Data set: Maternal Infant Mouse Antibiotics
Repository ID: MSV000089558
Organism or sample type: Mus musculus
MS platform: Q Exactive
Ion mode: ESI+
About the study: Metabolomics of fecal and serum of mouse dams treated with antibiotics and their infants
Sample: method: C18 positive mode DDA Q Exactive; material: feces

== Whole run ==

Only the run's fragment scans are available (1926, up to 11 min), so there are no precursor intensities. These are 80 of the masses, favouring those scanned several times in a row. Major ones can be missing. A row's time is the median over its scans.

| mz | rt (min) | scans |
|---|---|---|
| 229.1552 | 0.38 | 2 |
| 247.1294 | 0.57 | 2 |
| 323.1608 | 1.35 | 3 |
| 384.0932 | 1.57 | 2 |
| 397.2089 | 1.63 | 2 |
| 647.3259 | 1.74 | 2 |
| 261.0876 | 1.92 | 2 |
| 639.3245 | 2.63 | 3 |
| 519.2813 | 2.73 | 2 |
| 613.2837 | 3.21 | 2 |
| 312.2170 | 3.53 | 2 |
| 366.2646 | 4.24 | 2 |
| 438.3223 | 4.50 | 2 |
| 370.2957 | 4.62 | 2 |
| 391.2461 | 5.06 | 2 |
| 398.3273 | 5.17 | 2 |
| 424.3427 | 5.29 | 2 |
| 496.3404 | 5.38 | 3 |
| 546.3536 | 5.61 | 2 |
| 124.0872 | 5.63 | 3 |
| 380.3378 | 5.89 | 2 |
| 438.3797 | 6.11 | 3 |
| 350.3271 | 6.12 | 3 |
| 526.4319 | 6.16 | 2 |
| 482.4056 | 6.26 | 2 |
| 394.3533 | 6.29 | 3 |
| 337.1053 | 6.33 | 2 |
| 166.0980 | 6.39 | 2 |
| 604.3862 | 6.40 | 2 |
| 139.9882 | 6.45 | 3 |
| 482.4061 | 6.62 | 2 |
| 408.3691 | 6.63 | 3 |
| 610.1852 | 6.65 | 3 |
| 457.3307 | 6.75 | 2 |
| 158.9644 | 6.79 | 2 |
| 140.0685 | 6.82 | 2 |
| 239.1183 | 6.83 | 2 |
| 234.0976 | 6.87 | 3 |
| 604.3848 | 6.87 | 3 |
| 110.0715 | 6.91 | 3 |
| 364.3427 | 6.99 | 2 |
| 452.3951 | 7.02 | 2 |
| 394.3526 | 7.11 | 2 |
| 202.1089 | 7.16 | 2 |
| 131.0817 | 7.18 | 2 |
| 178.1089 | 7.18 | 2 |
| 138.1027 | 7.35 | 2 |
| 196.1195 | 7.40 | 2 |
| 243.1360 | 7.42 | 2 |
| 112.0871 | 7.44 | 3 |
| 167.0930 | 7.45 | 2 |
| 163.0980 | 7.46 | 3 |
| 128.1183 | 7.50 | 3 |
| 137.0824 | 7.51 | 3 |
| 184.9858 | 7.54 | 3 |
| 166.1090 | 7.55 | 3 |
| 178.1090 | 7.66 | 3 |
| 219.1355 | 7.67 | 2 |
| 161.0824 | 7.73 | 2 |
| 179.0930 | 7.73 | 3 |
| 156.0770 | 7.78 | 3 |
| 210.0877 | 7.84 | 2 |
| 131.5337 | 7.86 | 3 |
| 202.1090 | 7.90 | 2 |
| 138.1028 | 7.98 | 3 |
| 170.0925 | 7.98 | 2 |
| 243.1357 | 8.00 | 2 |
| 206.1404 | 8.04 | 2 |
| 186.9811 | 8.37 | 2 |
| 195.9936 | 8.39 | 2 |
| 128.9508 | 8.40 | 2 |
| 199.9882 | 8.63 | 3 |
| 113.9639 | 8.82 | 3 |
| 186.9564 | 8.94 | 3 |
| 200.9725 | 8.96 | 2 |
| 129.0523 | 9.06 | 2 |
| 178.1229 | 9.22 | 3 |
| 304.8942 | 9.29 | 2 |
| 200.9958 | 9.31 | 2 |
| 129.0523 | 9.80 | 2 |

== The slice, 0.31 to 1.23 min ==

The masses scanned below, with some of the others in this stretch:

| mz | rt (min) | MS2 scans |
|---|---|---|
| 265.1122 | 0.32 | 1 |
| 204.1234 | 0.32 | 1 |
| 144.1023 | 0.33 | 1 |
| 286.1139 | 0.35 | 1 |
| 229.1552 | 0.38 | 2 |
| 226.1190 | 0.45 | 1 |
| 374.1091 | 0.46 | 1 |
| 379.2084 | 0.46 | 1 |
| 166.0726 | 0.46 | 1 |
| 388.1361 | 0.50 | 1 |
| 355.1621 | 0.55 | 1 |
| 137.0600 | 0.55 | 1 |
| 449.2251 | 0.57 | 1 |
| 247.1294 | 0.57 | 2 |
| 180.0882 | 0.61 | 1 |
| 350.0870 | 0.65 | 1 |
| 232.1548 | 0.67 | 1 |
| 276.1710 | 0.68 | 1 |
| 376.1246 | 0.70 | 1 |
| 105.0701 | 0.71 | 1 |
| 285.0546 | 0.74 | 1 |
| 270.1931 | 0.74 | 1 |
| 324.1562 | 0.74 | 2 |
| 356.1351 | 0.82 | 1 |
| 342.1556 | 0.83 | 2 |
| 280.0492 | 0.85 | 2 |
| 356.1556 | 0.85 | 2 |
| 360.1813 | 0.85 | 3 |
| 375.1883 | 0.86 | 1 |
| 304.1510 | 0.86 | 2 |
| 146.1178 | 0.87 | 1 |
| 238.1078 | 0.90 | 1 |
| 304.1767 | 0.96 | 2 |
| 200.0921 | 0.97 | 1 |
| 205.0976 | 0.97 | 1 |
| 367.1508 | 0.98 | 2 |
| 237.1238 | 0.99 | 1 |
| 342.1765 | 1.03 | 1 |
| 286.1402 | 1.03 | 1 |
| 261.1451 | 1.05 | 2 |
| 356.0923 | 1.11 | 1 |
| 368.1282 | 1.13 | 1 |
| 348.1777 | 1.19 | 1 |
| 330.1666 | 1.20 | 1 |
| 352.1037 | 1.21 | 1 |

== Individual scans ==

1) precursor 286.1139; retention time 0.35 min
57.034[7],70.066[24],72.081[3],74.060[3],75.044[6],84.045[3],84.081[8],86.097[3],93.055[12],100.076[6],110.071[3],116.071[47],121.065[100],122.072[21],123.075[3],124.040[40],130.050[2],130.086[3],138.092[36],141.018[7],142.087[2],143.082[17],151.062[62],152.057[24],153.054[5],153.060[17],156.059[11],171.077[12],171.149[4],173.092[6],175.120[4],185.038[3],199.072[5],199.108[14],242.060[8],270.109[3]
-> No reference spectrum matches. No formula scored well. Fragments with one fitting formula: 173.092 C7H13N2O3+, 171.077 C7H11N2O3+, 151.062 C6H7N4O+, 143.082 C6H11N2O2+, 122.072 C6H8N3+, 116.071 C5H10NO2+, 93.055 C3H9O3+, 84.081 C5H10N+, 75.044 C3H7O2+, 70.066 C4H8N+, 57.034 C3H5O+.

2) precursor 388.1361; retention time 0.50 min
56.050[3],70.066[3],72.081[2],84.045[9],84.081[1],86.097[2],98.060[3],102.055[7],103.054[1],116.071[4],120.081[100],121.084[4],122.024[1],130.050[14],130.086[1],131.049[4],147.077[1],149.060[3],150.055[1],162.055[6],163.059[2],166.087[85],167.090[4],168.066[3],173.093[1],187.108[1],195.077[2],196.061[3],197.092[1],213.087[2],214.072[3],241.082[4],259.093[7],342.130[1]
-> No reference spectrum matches. Ranked ion formulas (unconfirmed): C15H22N3O9+ 0.83. If right, neutral C15H21N3O9, [M+H]+. Assuming C15H22N3O9+: assigned product ions: 259.093 C10H15N2O6+, 166.087 C9H12NO2+, 162.055 C9H8NO2+, 130.050 C5H8NO3+, 120.081 C8H10N+, 102.055 C4H8NO2+, 84.045 C4H6NO+.

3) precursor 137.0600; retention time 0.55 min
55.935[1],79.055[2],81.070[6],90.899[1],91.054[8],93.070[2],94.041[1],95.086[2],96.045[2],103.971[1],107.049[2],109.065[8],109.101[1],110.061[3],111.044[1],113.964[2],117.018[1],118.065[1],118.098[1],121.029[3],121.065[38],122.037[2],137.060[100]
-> The ion is C8H9O2+.

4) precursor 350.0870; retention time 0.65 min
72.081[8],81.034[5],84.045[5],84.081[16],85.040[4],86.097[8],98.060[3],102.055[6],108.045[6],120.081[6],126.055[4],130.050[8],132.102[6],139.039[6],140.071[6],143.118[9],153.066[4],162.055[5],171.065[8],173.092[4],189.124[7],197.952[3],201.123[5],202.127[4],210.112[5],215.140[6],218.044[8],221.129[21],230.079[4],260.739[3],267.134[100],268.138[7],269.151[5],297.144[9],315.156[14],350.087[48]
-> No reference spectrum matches. No formula scored well. Fragments with one fitting formula: 171.065 C8H11O4+, 143.118 C7H15N2O+, 140.071 C7H10NO2+, 139.039 C7H7O3+, 132.102 C6H14NO2+, 130.050 C5H8NO3+, 120.081 C8H10N+, 108.045 C6H6NO+, 102.055 C4H8NO2+, 86.097 C5H12N+, 84.081 C5H10N+, 84.045 C4H6NO+, 72.081 C4H10N+.

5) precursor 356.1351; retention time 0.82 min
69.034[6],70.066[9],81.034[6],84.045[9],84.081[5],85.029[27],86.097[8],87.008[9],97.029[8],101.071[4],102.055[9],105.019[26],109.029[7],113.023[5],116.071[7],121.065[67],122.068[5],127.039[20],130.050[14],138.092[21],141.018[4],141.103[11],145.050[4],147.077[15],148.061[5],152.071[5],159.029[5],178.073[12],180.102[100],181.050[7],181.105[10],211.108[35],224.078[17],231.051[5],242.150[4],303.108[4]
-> Likely formula C16H21NO8 ([M+H]+, ion C16H22NO8+). Estimated probability 0.83.
Ranked candidates for C16H21NO8 [M+H]+:
20% CC(=O)NCCc1ccc(OC2OC(C(=O)O)C(O)C(O)C2O)cc1 (in silico)
80% not listed
Peak formulas, by exact mass:
m/z 69.034 C4H5O+
m/z 70.066 C4H8N+
m/z 81.034 C5H5O+
m/z 84.045 C4H6NO+
m/z 84.081 C5H10N+
m/z 85.029 C4H5O2+
m/z 86.097 C5H12N+
m/z 87.008 C3H3O3+
m/z 97.029 C5H5O2+
m/z 102.055 C4H8NO2+
m/z 105.019 C3H5O4+
m/z 109.029 C6H5O2+
m/z 113.023 C5H5O3+
m/z 116.071 C5H10NO2+
m/z 121.065 C8H9O+
m/z 127.039 C6H7O3+
m/z 130.050 C5H8NO3+
m/z 138.092 C8H12NO+
m/z 141.018 C6H5O4+
m/z 145.050 C6H9O4+
m/z 148.061 C5H10NO4+
m/z 152.071 C8H10NO2+
m/z 159.029 C6H7O5+
m/z 180.102 C10H14NO2+
m/z 181.050 C9H9O4+
m/z 231.051 C9H11O7+
m/z 303.108 C13H19O8+ (C3H3N lost)

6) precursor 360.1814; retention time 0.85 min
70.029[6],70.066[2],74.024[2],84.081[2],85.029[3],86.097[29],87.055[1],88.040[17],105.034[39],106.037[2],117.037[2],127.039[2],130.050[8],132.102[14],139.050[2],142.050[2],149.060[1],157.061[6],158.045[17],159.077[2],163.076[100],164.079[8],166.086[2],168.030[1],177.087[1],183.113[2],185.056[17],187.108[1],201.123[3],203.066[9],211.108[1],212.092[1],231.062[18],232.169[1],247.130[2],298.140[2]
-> The ion is C20H26NO5+. Estimated probability 0.95.
Ranked candidates for C20H22O5 [M+NH4]+:
22% Di(propylene glycol) dibenzoate, CC(COCC(C)OC(=O)c1ccccc1)OC(=O)c1ccccc1
78% not listed
Peak formulas, by exact mass:
m/z 70.029 C3H4NO+
m/z 86.097 C5H12N+
m/z 88.040 C3H6NO2+
m/z 105.034 C7H5O+
m/z 130.050 C5H8NO3+
m/z 132.102 C6H14NO2+
m/z 158.045 C6H8NO4+
m/z 163.076 C10H11O2+

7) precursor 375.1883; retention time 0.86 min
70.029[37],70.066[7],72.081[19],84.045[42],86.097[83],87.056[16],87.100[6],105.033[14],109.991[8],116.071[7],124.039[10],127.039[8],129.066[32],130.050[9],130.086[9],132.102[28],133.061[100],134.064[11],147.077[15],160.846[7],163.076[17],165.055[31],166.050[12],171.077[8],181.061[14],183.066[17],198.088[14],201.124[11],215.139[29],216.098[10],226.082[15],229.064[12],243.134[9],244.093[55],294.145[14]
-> Likely formula C15H26N4O7 ([M+H]+, ion C15H27N4O7+). Estimated probability 0.96.
Peak formulas, by exact mass:
m/z 70.029 C3H4NO+
m/z 70.066 C4H8N+
m/z 72.081 C4H10N+
m/z 84.045 C4H6NO+
m/z 86.097 C5H12N+
m/z 87.056 C3H7N2O+
m/z 105.033 C7H5O+
m/z 116.071 C5H10NO2+
m/z 124.039 C6H6NO2+
m/z 127.039 C6H7O3+
m/z 129.066 C5H9N2O2+
m/z 130.050 C5H8NO3+
m/z 130.086 C6H12NO2+
m/z 132.102 C6H14NO2+
m/z 133.061 C4H9N2O3+
m/z 147.077 C5H11N2O3+
m/z 163.076 C10H11O2+
m/z 165.055 C9H9O3+
m/z 166.050 C8H8NO3+
m/z 171.077 C7H11N2O3+
m/z 181.061 C8H9N2O3+
m/z 183.066 C9H11O4+
m/z 198.088 C8H12N3O3+
m/z 201.124 C9H17N2O3+
m/z 215.139 C10H19N2O3+
m/z 216.098 C8H14N3O4+
m/z 226.082 C9H12N3O4+
m/z 243.134 C11H19N2O4+
m/z 244.093 C9H14N3O5+
m/z 294.145 C14H20N3O4+

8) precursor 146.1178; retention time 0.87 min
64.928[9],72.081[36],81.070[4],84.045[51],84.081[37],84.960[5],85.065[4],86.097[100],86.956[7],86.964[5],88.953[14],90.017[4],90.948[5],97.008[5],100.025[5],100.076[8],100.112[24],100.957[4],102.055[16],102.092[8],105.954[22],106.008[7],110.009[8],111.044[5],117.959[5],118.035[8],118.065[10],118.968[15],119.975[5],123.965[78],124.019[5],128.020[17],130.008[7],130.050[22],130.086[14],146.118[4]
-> The ion is C7H16NO2+. Estimated probability 1.00.
Peak formulas, by exact mass:
m/z 72.081 C4H10N+ (C3H6O2 lost)
m/z 81.070 C6H9+
m/z 84.045 C4H6NO+
m/z 84.081 C5H10N+ (C2H6O2 lost)
m/z 85.065 C5H9O+ (C2H7NO lost)
m/z 86.097 C5H12N+ (C2H4O2 lost)
m/z 100.076 C5H10NO+ (C2H6O lost)
m/z 100.112 C6H14N+ (CH2O2 lost)
m/z 102.055 C4H8NO2+ (C3H8 lost)
m/z 102.092 C5H12NO+ (C2H4O lost)
m/z 130.086 C6H12NO2+ (CH4 lost)
m/z 146.118 C7H16NO2+ (precursor)

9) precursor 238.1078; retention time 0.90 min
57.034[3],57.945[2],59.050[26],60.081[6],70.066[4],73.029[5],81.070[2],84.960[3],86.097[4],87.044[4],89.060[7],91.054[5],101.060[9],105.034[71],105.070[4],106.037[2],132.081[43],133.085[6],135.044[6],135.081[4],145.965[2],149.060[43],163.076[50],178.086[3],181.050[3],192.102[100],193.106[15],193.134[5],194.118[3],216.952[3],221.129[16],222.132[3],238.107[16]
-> Likely formula C12H15NO4 ([M+H]+, ion C12H16NO4+). Estimated probability 0.97. Class: Carboxylic acids and derivatives.
Peak formulas, by exact mass:
m/z 59.050 C3H7O+
m/z 60.081 C3H10N+
m/z 70.066 C4H8N+
m/z 73.029 C3H5O2+
m/z 89.060 C4H9O2+
m/z 91.054 C7H7+
m/z 101.060 C5H9O2+
m/z 105.034 C7H5O+
m/z 132.081 C9H10N+
m/z 135.044 C8H7O2+
m/z 135.081 C9H11O+
m/z 149.060 C9H9O2+ (C3H7NO2 lost)
m/z 163.076 C10H11O2+ (C2H5NO2 lost)
m/z 192.102 C11H14NO2+ (CH2O2 lost)
m/z 238.107 C12H16NO4+ (precursor)

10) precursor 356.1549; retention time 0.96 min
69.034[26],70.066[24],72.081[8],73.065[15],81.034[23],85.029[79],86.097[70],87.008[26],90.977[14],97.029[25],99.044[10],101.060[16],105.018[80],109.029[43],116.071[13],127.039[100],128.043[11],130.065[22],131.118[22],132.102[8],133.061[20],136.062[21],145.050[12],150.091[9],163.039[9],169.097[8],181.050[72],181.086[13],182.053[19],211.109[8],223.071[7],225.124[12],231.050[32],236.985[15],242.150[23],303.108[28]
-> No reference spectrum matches. No formula scored well. Fragments with one fitting formula: 169.097 C8H13N2O2+, 150.091 C9H12NO+, 145.050 C6H9O4+, 136.062 C5H6N5+, 132.102 C6H14NO2+, 131.118 C6H15N2O+, 130.065 C9H8N+, 127.039 C6H7O3+, 116.071 C5H10NO2+, 109.029 C6H5O2+, 105.018 C3H5O4+, 101.060 C5H9O2+, 99.044 C5H7O2+, 97.029 C5H5O2+, 87.008 C3H3O3+, 86.097 C5H12N+, 85.029 C4H5O2+, 81.034 C5H5O+, 73.065 C4H9O+, 72.081 C4H10N+, 70.066 C4H8N+, 69.034 C4H5O+.

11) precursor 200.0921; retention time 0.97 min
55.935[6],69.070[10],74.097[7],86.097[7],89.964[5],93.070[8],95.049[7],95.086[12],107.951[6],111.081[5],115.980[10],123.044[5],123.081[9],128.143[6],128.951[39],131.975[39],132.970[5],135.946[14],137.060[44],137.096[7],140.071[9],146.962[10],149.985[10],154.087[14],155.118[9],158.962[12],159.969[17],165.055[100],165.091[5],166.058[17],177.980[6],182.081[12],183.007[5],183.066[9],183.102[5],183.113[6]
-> The ion is C9H14NO4+. Estimated probability 1.00.
Peak formulas, by exact mass:
m/z 69.070 C5H9+
m/z 86.097 C5H12N+
m/z 93.070 C7H9+
m/z 95.049 C6H7O+
m/z 95.086 C7H11+
m/z 111.081 C7H11O+ (C2H3NO3 lost)
m/z 123.044 C7H7O2+ (C2H7NO2 lost)
m/z 123.081 C8H11O+ (CH3NO3 lost)
m/z 137.060 C8H9O2+ (CH5NO2 lost)
m/z 140.071 C7H10NO2+ (C2H4O2 lost)
m/z 154.087 C8H12NO2+ (CH2O2 lost)
m/z 165.055 C9H9O3+ (H2O + NH3 lost)
m/z 182.081 C9H12NO3+ (H2O lost)
m/z 183.066 C9H11O4+ (NH3 lost)

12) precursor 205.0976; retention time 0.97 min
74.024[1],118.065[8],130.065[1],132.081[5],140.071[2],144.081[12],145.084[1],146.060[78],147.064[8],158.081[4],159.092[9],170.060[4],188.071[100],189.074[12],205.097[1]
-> Neutral formula C11H12N2O2 ([M+H]+); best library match Tryptophan, SMILES NC(Cc1c[nH]c2ccccc12)C(=O)O. Alternative with the same formula: O=C(O)CNCc1c[nH]c2ccccc12. (Organoheterocyclic compounds > Indoles and derivatives).
Peak formulas, by exact mass:
m/z 74.024 C2H4NO2+
m/z 118.065 C8H8N+ (C3H5NO2 lost)
m/z 130.065 C9H8N+ (C2H5NO2 lost)
m/z 132.081 C9H10N+ (C2H3NO2 lost)
m/z 144.081 C10H10N+ (CH3NO2 lost)
m/z 146.060 C9H8NO+ (C2H5NO lost)
m/z 159.092 C10H11N2+ (CH2O2 lost)
m/z 170.060 C11H8NO+ (H2O + NH3 lost)
m/z 188.071 C11H10NO2+ (NH3 lost)
m/z 205.097 C11H13N2O2+ (precursor)

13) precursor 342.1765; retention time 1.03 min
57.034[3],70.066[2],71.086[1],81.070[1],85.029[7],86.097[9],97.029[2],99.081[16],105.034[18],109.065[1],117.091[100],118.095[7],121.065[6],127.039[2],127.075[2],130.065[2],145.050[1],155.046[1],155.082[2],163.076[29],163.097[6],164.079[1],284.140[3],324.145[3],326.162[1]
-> Likely formula C13H24O9 ([M+NH4]+, ion C13H28NO9+). Estimated probability 0.97.
Peak formulas, by exact mass:
m/z 85.029 C4H5O2+
m/z 99.081 C6H11O+
m/z 105.034 C7H5O+
m/z 117.091 C6H13O2+
m/z 121.065 C8H9O+
m/z 163.076 C10H11O2+
m/z 163.097 C7H15O4+

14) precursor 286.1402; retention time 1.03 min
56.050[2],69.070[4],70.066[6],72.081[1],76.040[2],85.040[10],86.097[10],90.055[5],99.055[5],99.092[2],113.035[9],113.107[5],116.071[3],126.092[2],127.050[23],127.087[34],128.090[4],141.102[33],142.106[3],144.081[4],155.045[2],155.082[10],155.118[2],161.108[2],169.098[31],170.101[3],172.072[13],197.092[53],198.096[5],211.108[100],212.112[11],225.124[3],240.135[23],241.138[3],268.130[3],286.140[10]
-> Ion formula probably C12H20N3O5+. Estimated probability 0.78.
Peak formulas, by exact mass:
m/z 70.066 C4H8N+
m/z 85.040 C3H5N2O+
m/z 86.097 C5H12N+
m/z 90.055 C3H8NO2+
m/z 99.055 C4H7N2O+
m/z 113.035 C4H5N2O2+
m/z 113.107 C6H13N2+
m/z 127.050 C5H7N2O2+
m/z 127.087 C6H11N2O+
m/z 141.102 C7H13N2O+
m/z 144.081 C10H10N+
m/z 155.082 C7H11N2O2+
m/z 169.098 C8H13N2O2+
m/z 172.072 C6H10N3O3+
m/z 197.092 C9H13N2O3+ (C3H7NO2 lost)
m/z 211.108 C10H15N2O3+ (C2H5NO2 lost)
m/z 240.135 C11H18N3O3+ (CH2O2 lost)
m/z 286.140 C12H20N3O5+ (precursor)

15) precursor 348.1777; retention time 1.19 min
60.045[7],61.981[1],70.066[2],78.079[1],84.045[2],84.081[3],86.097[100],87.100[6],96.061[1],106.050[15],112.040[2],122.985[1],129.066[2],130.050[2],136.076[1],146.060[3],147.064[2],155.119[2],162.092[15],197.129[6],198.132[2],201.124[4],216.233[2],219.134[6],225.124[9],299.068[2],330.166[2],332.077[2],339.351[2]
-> Ion formula probably C14H26N3O7+. A better scan would help confirm this. Estimated probability 0.65.
Peak formulas, by exact mass:
m/z 60.045 C2H6NO+
m/z 86.097 C5H12N+
m/z 106.050 C3H8NO3+
m/z 162.092 C10H12NO+
m/z 197.129 C10H17N2O2+
m/z 219.134 C9H19N2O4+
m/z 225.124 C11H17N2O3+

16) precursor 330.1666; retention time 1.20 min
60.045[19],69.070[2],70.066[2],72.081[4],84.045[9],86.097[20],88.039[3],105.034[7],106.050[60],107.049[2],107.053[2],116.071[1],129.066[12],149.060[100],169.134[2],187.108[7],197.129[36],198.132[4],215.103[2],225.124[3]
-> Likely formula C14H23N3O6 ([M+H]+, ion C14H24N3O6+). Estimated probability 0.85.
Ranked candidates:
9% CC(C)CC(NC(=O)C1CCC(=O)N1)C(=O)NC(CO)C(=O)O as [M+H]+ (in silico)
6% Glu-Leu-Ser, CC(C)CC(NC(=O)C(N)CCC(=O)O)C(=O)NC(CO)C(=O)O as [M+H-H2O]+
85% not listed
Peak formulas, by exact mass:
m/z 60.045 C2H6NO+
m/z 84.045 C4H6NO+
m/z 86.097 C5H12N+
m/z 105.034 C7H5O+
m/z 106.050 C3H8NO3+
m/z 129.066 C5H9N2O2+
m/z 149.060 C9H9O2+
m/z 187.108 C8H15N2O3+
m/z 197.129 C10H17N2O2+

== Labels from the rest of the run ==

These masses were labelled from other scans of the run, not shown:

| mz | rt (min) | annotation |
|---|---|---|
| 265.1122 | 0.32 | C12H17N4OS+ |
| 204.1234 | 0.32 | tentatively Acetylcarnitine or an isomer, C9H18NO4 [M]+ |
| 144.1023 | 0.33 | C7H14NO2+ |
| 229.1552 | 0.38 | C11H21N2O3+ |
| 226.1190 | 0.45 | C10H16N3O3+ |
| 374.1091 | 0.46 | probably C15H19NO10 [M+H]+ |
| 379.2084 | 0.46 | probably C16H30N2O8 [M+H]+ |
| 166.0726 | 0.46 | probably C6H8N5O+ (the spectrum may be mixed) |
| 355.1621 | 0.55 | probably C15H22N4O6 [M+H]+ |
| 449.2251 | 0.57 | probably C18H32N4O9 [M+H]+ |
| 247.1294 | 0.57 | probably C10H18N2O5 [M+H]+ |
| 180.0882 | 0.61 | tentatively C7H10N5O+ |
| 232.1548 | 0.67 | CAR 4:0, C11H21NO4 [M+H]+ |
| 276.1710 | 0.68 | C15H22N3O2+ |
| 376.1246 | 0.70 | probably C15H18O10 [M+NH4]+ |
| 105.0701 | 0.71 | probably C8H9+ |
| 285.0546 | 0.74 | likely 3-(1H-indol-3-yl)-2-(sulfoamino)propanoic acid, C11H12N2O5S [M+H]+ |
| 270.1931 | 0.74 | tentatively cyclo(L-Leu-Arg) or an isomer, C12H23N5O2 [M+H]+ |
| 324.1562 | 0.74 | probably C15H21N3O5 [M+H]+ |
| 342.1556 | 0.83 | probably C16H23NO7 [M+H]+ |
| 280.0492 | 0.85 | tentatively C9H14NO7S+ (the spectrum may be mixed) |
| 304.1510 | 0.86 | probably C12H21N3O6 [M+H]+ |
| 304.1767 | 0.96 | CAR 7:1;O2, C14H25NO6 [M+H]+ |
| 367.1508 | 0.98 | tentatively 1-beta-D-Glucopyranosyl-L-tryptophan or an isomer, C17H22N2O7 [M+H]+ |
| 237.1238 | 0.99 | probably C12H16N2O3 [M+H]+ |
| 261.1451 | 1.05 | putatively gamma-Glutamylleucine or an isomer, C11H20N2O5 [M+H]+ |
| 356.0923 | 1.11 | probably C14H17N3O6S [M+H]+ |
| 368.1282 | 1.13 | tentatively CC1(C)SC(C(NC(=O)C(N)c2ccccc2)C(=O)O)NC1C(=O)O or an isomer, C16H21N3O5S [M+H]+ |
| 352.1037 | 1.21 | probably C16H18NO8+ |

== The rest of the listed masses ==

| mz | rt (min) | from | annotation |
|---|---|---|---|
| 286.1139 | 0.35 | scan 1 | unknown |
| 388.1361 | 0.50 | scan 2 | unknown |
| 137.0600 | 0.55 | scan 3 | probably C8H9O2+ |
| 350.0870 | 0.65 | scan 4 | unknown |
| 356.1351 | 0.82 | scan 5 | probably C16H21NO8 [M+H]+ |
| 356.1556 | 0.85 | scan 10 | unknown |
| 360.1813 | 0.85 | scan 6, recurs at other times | C20H26NO5+ (perhaps background, or a peak's tail) |
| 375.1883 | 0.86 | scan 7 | probably C15H26N4O7 [M+H]+ |
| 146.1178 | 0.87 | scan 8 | C7H16NO2+ |
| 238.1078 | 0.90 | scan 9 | probably C12H15NO4 [M+H]+ |
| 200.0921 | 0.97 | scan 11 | C9H14NO4+ |
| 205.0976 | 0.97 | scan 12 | putatively Tryptophan or an isomer, C11H12N2O2 [M+H]+ |
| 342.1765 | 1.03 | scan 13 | probably C13H24O9 [M+NH4]+ |
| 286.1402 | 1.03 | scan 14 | tentatively C12H20N3O5+ |
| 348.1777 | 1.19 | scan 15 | tentatively C14H26N3O7+ |
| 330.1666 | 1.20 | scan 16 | probably C14H23N3O6 [M+H]+ |